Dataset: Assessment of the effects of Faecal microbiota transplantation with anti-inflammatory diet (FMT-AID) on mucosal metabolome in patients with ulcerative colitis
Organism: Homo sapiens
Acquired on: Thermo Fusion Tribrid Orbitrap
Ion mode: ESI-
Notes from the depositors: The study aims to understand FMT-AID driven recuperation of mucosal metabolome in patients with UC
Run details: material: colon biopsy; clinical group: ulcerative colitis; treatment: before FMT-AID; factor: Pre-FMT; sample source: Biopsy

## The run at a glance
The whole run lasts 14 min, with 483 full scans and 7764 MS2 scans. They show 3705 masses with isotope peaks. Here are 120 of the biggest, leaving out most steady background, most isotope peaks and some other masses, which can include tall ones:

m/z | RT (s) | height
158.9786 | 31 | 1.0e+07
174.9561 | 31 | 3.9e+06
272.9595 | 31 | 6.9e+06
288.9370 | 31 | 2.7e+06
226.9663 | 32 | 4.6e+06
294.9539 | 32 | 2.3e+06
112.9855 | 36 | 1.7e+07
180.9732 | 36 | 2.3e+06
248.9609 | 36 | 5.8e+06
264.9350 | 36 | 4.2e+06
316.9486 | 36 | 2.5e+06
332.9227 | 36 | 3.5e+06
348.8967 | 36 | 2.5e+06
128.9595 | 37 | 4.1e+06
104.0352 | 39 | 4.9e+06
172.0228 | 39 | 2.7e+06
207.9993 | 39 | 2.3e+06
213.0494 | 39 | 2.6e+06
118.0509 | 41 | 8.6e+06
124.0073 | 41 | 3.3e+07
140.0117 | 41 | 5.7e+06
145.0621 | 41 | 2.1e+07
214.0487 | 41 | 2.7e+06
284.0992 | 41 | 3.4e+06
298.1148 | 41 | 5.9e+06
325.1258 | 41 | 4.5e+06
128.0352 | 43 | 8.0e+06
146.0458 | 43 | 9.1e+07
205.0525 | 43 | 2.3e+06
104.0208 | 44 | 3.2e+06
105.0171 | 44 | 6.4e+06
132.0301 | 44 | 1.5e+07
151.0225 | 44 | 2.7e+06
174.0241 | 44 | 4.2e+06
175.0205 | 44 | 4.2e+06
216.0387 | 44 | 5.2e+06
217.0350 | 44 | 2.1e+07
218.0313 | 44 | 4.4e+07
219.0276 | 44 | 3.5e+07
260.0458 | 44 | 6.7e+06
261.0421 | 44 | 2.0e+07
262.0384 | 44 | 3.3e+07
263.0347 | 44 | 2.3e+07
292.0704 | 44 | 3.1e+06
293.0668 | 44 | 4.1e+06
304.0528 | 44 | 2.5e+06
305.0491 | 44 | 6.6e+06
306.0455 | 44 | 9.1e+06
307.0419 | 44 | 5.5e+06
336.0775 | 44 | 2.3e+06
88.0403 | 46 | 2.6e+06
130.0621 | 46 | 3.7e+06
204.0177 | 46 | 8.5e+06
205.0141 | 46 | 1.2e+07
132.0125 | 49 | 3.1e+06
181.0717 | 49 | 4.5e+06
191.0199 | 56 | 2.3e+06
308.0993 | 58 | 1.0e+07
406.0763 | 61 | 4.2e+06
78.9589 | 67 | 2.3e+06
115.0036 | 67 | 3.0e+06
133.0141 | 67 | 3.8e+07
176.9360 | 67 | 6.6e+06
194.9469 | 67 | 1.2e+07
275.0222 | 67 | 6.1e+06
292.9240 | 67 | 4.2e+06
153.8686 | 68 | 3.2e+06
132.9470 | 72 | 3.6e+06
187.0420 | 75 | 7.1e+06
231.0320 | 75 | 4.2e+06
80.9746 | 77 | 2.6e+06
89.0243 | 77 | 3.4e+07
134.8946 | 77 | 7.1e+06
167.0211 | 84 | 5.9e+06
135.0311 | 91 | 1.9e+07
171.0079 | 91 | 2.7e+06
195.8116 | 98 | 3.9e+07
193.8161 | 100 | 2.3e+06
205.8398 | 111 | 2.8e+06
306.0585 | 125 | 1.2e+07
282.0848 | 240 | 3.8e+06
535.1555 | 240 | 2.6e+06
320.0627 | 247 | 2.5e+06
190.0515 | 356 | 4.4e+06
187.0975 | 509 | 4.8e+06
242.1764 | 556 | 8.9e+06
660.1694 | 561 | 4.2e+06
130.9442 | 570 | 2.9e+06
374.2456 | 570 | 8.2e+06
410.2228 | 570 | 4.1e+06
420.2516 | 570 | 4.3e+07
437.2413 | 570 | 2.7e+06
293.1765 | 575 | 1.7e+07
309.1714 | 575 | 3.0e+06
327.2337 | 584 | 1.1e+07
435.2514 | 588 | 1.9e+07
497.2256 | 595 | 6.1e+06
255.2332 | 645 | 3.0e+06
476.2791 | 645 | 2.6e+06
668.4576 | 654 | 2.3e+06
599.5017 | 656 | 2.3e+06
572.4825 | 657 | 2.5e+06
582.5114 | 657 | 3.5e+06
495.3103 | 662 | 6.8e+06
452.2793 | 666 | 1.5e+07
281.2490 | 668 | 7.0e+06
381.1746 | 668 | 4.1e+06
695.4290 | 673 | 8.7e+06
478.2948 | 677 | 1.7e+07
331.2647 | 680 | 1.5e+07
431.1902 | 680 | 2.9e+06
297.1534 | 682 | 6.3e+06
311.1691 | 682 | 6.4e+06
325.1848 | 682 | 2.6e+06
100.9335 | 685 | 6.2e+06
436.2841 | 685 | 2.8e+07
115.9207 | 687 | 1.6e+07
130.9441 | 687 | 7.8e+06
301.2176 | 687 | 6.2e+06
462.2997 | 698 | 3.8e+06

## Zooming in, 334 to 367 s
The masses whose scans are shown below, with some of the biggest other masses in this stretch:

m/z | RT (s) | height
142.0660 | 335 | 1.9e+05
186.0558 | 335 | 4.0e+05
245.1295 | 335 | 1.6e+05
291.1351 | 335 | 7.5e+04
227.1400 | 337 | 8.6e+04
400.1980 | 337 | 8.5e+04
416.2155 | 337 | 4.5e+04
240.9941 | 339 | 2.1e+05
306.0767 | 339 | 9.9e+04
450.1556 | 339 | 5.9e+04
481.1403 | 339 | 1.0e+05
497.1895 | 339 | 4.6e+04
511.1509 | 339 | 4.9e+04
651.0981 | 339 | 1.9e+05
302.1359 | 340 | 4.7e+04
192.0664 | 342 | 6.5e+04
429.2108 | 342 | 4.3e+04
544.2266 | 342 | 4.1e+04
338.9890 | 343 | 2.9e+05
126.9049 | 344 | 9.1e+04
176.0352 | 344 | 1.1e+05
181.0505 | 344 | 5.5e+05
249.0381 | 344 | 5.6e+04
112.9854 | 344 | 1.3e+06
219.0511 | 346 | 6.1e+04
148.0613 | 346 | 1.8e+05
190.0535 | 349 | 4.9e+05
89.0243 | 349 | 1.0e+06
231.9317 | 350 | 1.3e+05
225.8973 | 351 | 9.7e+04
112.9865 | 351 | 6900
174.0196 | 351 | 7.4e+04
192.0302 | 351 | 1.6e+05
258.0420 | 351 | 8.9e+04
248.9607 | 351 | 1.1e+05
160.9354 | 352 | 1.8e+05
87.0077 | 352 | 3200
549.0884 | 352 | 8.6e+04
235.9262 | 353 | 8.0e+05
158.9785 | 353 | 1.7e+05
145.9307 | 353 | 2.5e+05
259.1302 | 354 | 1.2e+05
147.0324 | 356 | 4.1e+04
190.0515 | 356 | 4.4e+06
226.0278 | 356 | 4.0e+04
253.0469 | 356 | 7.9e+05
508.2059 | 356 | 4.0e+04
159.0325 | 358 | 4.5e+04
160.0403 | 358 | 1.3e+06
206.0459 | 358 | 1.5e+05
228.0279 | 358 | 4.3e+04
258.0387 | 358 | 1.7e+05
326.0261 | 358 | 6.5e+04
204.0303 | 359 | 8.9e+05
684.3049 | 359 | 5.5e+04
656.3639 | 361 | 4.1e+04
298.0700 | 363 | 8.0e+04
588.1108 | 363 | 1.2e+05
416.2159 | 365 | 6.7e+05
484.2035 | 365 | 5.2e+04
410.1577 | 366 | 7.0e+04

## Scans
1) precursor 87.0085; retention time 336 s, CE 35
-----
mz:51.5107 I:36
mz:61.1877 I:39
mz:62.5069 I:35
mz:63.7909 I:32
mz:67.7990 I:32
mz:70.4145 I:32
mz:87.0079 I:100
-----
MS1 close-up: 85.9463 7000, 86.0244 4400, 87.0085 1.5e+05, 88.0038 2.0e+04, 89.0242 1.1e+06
Best ion formula, uncertain: C3H3O3-. May be an in-source fragment. Much of the strong signal is not assigned to this ion.

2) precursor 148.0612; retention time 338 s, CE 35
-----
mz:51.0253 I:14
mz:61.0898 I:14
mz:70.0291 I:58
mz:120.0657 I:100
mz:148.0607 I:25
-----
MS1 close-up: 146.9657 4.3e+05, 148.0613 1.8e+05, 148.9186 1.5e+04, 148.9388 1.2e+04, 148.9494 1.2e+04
Composition C5H10NO4-; not identified further. A better scan would help confirm this. (p = 0.92).
Peaks: m/z 70.0291 C3H4NO- (C2H6O3 lost) | m/z 120.0657 C4H10NO3- (CO lost) | m/z 148.0607 precursor

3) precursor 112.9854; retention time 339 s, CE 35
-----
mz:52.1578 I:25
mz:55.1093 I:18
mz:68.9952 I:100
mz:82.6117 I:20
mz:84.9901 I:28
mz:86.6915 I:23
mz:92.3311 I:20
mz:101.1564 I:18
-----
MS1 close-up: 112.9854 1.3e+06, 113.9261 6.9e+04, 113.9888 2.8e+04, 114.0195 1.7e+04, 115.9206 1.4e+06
Composition C2F3O2-; not identified further. (p = 0.97).
Peaks: m/z 68.9952 CF3- (CO2 lost) | m/z 84.9901 CF3O- (CO lost)

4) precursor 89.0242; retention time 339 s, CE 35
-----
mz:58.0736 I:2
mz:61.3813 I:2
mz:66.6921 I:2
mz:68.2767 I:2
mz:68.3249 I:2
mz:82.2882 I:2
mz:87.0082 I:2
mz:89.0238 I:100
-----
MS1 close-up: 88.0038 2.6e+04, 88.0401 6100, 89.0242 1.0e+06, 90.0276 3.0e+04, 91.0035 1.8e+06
Best ion formula, uncertain: C3H5O3-. A better scan would help confirm this.

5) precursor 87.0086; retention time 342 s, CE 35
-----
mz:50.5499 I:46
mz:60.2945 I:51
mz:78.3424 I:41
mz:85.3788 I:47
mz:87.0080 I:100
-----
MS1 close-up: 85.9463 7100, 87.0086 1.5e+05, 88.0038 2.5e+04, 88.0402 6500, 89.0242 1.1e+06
Composition C3H3O3-; not identified further. May be an in-source fragment. Much of the strong signal is not assigned to this ion.

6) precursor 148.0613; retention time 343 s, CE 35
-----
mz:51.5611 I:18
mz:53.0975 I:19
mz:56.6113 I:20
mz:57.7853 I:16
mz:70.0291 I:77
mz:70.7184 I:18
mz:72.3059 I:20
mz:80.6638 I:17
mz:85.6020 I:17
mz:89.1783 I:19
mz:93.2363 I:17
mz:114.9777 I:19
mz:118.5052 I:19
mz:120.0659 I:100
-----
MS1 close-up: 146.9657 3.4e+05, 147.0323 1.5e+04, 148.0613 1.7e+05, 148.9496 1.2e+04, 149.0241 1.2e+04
Composition C5H10NO4-; not identified further. A better scan would help confirm this. Much of the strong signal is not assigned to this ion.

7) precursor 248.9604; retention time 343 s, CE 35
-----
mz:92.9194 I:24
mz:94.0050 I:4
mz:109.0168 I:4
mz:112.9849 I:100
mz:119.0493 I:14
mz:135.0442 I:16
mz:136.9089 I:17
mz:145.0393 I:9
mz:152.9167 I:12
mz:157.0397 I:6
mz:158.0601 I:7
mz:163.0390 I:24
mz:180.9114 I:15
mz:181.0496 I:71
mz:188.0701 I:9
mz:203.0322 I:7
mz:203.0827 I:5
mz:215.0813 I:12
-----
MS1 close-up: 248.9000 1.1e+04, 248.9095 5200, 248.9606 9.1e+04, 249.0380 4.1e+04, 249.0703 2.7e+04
Likely inorganic or metal-containing ion. (p = 0.80) The spectrum may be mixed.

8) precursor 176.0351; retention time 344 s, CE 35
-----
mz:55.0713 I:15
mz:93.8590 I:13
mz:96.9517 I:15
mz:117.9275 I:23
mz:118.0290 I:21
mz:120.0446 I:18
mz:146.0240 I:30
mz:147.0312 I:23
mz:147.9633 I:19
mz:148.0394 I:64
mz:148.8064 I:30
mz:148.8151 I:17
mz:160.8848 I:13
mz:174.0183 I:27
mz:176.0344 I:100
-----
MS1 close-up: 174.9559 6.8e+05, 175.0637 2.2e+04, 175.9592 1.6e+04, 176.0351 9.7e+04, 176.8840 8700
Best ion formula, uncertain: C9H6NO3-.

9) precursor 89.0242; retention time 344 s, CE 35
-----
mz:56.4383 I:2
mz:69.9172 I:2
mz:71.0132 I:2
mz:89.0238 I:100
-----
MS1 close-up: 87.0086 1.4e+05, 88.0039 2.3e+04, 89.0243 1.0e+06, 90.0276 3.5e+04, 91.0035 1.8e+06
Composition C3H5O3-; not identified further. A better scan would help confirm this.

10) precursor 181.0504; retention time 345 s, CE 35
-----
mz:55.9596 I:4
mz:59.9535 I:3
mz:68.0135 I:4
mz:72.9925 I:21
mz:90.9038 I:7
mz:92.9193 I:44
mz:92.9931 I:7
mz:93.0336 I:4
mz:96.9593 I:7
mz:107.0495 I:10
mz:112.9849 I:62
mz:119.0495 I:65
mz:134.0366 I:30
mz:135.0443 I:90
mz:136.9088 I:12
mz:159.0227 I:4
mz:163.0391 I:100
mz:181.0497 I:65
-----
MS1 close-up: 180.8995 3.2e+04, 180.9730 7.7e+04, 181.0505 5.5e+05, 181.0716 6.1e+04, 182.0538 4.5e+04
Composition C9H9O4-; not identified further. (p = 1.00). Likely class: Phenylpropanoic acids.
Peaks: m/z 72.9925 C2HO3- (C7H8O lost) | m/z 107.0495 C7H7O- (C2H2O3 lost) | m/z 119.0495 C8H7O- (CH2O3 lost) | m/z 134.0366 C8H6O2-• | m/z 135.0443 C8H7O2- (CH2O2 lost) | m/z 163.0391 C9H7O3- (H2O lost) | m/z 181.0497 precursor

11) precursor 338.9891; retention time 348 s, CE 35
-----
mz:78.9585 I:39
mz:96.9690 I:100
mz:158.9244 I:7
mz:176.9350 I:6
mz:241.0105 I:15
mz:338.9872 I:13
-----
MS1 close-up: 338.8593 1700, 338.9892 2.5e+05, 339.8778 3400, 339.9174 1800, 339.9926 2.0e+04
Likely formula C6H14O12P2 ([M-H]-, ion C6H13O12P2-). (p = 0.99). Likely class: Organooxygen compounds.
Peaks: m/z 78.9585 O3P- | m/z 96.9690 H2O4P- | m/z 241.0105 C6H10O8P- (H3PO4 lost) | m/z 338.9872 precursor

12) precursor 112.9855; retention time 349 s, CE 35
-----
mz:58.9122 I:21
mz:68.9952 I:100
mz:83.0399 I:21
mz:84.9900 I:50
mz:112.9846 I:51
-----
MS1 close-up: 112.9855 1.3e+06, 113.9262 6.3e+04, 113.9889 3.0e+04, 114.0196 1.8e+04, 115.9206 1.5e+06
Composition C2F3O2-; not identified further. (p = 0.92). Likely class: Carboxylic acids and derivatives.
Peaks: m/z 68.9952 CF3- (CO2 lost) | m/z 84.9900 CF3O- (CO lost) | m/z 112.9846 precursor

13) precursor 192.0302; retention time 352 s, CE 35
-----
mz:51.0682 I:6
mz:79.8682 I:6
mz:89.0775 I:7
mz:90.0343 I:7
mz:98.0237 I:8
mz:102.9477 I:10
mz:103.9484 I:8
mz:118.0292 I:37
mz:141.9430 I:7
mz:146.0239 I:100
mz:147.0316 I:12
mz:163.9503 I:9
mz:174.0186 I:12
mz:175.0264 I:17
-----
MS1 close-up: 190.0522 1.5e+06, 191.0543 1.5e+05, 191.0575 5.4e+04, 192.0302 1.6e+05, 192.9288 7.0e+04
Composition C9H6NO4-; not identified further. (p = 0.93).
Peaks: m/z 90.0343 C6H4N- (C3H2O4 lost) | m/z 118.0292 C7H4NO- (C2H2O3 lost) | m/z 147.0316 C8H5NO2-• | m/z 175.0264 C9H5NO3-•

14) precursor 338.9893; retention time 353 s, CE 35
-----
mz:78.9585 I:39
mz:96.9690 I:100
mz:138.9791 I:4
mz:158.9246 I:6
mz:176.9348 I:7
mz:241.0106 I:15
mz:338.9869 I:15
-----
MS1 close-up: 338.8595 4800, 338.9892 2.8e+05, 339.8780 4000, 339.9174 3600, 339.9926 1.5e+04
Likely formula C6H14O12P2 ([M-H]-, ion C6H13O12P2-). (p = 0.99). Likely class: Organooxygen compounds.
Peaks: m/z 78.9585 O3P- | m/z 96.9690 H2O4P- | m/z 241.0106 C6H10O8P- (H3PO4 lost) | m/z 338.9869 precursor

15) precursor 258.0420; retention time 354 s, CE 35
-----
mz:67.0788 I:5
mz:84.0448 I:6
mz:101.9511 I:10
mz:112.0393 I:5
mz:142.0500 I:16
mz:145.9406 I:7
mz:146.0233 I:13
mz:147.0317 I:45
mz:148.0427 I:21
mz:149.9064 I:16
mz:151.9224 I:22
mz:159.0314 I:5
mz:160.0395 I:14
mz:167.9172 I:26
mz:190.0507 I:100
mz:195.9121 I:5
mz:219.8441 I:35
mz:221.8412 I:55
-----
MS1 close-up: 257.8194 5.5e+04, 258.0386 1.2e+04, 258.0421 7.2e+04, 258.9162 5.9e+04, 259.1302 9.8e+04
Composition C8H13NNaO5S-; not identified further. (p = 0.94). Likely class: Carboxylic acids and derivatives. This ion alone may not settle the call.
Peaks: m/z 84.0448 C4H6NO- (C4H7NaO4S lost) | m/z 112.0393 C5H6NO2- (C3H7NaO3S lost) | m/z 142.0500 C6H8NO3- (C2H5NaO2S lost) | m/z 147.0317 C8H5NO2-• | m/z 148.0427 C5H10NO2S- (C3H3NaO3 lost) | m/z 160.0395 C4H11NNaO2S- (C4H2O3 lost)

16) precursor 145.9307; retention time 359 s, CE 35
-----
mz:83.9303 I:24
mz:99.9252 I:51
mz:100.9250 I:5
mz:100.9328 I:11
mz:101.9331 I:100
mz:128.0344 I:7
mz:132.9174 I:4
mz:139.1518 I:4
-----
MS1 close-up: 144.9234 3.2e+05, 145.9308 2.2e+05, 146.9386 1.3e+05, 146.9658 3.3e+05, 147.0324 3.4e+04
Likely inorganic or metal-containing ion. (p = 0.80)

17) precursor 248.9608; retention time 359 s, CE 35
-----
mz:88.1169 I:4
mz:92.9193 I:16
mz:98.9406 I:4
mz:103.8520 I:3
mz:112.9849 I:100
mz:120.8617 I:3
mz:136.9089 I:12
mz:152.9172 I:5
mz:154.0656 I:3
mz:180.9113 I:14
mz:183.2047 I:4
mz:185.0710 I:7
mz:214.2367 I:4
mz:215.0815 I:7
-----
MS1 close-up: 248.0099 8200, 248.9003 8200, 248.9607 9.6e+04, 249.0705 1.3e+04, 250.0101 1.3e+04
Likely inorganic or metal-containing ion. A better scan would help confirm this. (p = 0.78)

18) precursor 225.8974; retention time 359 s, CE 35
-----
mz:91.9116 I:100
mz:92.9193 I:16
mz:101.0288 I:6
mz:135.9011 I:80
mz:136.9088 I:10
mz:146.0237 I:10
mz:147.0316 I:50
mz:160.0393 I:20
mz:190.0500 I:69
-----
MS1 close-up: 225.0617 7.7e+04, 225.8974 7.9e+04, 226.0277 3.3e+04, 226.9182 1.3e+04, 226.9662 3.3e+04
Likely inorganic or metal-containing ion. (p = 0.80)

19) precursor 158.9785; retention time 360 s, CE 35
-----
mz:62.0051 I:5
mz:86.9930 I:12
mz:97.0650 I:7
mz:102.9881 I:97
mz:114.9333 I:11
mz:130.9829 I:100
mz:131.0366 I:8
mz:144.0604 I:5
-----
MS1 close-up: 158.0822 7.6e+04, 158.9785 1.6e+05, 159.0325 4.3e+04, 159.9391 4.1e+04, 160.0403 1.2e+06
Probably not a sample metabolite as such: magnesium adduct ion, MgC3H3O6-. (p = 0.86)

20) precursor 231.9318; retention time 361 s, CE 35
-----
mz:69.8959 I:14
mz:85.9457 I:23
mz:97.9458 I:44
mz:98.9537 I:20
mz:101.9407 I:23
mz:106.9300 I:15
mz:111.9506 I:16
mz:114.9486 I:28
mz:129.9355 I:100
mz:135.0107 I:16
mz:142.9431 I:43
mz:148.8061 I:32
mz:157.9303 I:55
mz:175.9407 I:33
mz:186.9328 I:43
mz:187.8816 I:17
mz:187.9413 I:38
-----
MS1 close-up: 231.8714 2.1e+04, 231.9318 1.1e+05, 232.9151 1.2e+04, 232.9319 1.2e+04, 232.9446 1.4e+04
Likely inorganic or metal-containing ion. (p = 0.80)

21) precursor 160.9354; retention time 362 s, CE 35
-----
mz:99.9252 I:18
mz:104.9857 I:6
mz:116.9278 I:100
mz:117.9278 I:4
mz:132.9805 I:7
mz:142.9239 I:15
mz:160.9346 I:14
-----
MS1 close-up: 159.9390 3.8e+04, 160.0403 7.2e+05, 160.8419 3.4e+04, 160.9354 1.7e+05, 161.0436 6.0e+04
Likely inorganic or metal-containing ion. (p = 0.80)

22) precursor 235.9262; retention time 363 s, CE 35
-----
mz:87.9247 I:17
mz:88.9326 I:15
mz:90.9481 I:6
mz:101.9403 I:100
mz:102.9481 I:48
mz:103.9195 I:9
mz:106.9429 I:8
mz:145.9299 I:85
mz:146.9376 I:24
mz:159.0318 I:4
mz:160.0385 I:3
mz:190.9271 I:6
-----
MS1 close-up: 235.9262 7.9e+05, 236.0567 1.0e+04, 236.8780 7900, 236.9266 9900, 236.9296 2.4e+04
Likely inorganic or metal-containing ion. (p = 0.80)

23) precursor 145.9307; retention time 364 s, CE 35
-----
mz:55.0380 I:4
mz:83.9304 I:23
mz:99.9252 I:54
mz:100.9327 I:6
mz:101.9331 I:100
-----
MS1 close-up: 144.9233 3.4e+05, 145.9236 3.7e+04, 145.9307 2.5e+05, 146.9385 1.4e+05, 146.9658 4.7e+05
Likely inorganic or metal-containing ion. (p = 0.80)

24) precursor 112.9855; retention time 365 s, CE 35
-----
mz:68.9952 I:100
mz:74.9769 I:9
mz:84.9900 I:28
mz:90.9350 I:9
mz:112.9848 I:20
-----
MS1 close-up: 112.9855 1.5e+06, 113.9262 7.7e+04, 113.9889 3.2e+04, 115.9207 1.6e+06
Composition C2F3O2-; not identified further. (p = 0.92). Likely class: Carboxylic acids and derivatives.
Peaks: m/z 68.9952 CF3- (CO2 lost) | m/z 84.9900 CF3O- (CO lost) | m/z 112.9848 precursor

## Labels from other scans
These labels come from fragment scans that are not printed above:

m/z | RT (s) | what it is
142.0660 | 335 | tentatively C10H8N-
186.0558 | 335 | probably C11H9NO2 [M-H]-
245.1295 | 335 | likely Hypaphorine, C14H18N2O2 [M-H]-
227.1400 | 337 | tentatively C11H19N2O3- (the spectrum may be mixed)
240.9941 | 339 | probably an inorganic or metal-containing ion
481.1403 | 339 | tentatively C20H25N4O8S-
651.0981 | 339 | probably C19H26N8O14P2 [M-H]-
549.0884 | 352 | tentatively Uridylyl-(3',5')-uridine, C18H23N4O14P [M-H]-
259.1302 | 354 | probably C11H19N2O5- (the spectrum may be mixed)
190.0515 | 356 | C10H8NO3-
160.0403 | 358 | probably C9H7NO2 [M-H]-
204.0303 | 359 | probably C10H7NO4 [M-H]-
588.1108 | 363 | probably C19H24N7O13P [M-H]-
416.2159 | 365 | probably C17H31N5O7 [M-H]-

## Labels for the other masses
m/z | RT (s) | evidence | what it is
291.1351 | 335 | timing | probably [M+HCOO]- of the molecule that gives 245.1295 (likely Hypaphorine)
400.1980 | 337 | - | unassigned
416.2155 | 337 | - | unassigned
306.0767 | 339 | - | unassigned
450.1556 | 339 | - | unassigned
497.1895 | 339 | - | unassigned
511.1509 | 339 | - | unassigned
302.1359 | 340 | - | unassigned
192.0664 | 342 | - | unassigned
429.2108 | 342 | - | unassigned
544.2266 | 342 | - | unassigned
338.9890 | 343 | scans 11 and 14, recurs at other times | probably C6H14O12P2 [M-H]- (perhaps background, or a peak's tail)
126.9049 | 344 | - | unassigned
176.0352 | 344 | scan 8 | tentatively C9H6NO3-
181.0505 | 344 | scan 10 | C9H9O4-
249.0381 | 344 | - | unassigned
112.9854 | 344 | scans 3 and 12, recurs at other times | C2F3O2- (perhaps background, or a peak's tail)
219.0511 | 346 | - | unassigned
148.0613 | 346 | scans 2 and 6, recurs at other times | probably C5H10NO4- (perhaps background, or a peak's tail)
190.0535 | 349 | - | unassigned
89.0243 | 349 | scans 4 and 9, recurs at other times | tentatively C3H5O3- (perhaps background, or a peak's tail)
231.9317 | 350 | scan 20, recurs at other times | probably an inorganic or metal-containing ion (perhaps background, or a peak's tail)
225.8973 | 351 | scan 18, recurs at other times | probably an inorganic or metal-containing ion (perhaps background, or a peak's tail)
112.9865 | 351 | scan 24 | C2F3O2-
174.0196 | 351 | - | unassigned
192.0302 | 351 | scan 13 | C9H6NO4-
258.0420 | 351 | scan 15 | probably C8H13NNaO5S-
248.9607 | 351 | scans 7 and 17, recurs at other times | probably an inorganic or metal-containing ion (perhaps background, or a peak's tail)
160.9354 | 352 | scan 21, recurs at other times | probably an inorganic or metal-containing ion (perhaps background, or a peak's tail)
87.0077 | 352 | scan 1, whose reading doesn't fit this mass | unassigned
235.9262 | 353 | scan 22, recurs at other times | probably an inorganic or metal-containing ion (perhaps background, or a peak's tail)
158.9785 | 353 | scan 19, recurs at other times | probably a magnesium adduct ion (perhaps background, or a peak's tail)
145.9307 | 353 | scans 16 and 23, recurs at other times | probably an inorganic or metal-containing ion (perhaps background, or a peak's tail)
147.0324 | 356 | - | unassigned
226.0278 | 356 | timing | probably [M+Cl]- of the molecule that gives 190.0515 (C10H9NO3)
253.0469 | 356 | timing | probably [M+NO3]- of the molecule that gives 190.0515 (C10H9NO3)
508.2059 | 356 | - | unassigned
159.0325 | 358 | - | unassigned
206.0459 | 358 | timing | probably [M+HCOO]- of the molecule that gives 160.0403 (C9H7NO2)
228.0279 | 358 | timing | probably [M-H+HCOONa]- of the molecule that gives 160.0403 (C9H7NO2)
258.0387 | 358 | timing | probably [M-H+HCOONa]- of the molecule that gives 190.0515 (C10H9NO3)
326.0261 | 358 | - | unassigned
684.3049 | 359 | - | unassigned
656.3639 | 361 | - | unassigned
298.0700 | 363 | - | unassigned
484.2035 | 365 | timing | probably [M-H+HCOONa]- of the molecule that gives 416.2159 (C17H31N5O7)
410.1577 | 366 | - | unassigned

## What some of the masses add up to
- At 335 s, 2 masses probably come from one molecule, likely Hypaphorine (C14H18N2O2): 245.1295 [M-H]- and 291.1351 [M+HCOO]-.
- At 356 s, 4 masses probably come from one molecule, C10H9NO3: 190.0515 [M-H]-, 226.0278 [M+Cl]-, 253.0469 [M+NO3]- and 258.0387 [M-H+HCOONa]-.
- At 358 s, 3 masses probably come from one molecule, C9H7NO2: 160.0403 [M-H]-, 206.0459 [M+HCOO]- and 228.0279 [M-H+HCOONa]-.
- At 365 s, 2 masses probably come from one molecule, C17H31N5O7: 416.2159 [M-H]- and 484.2035 [M-H+HCOONa]-.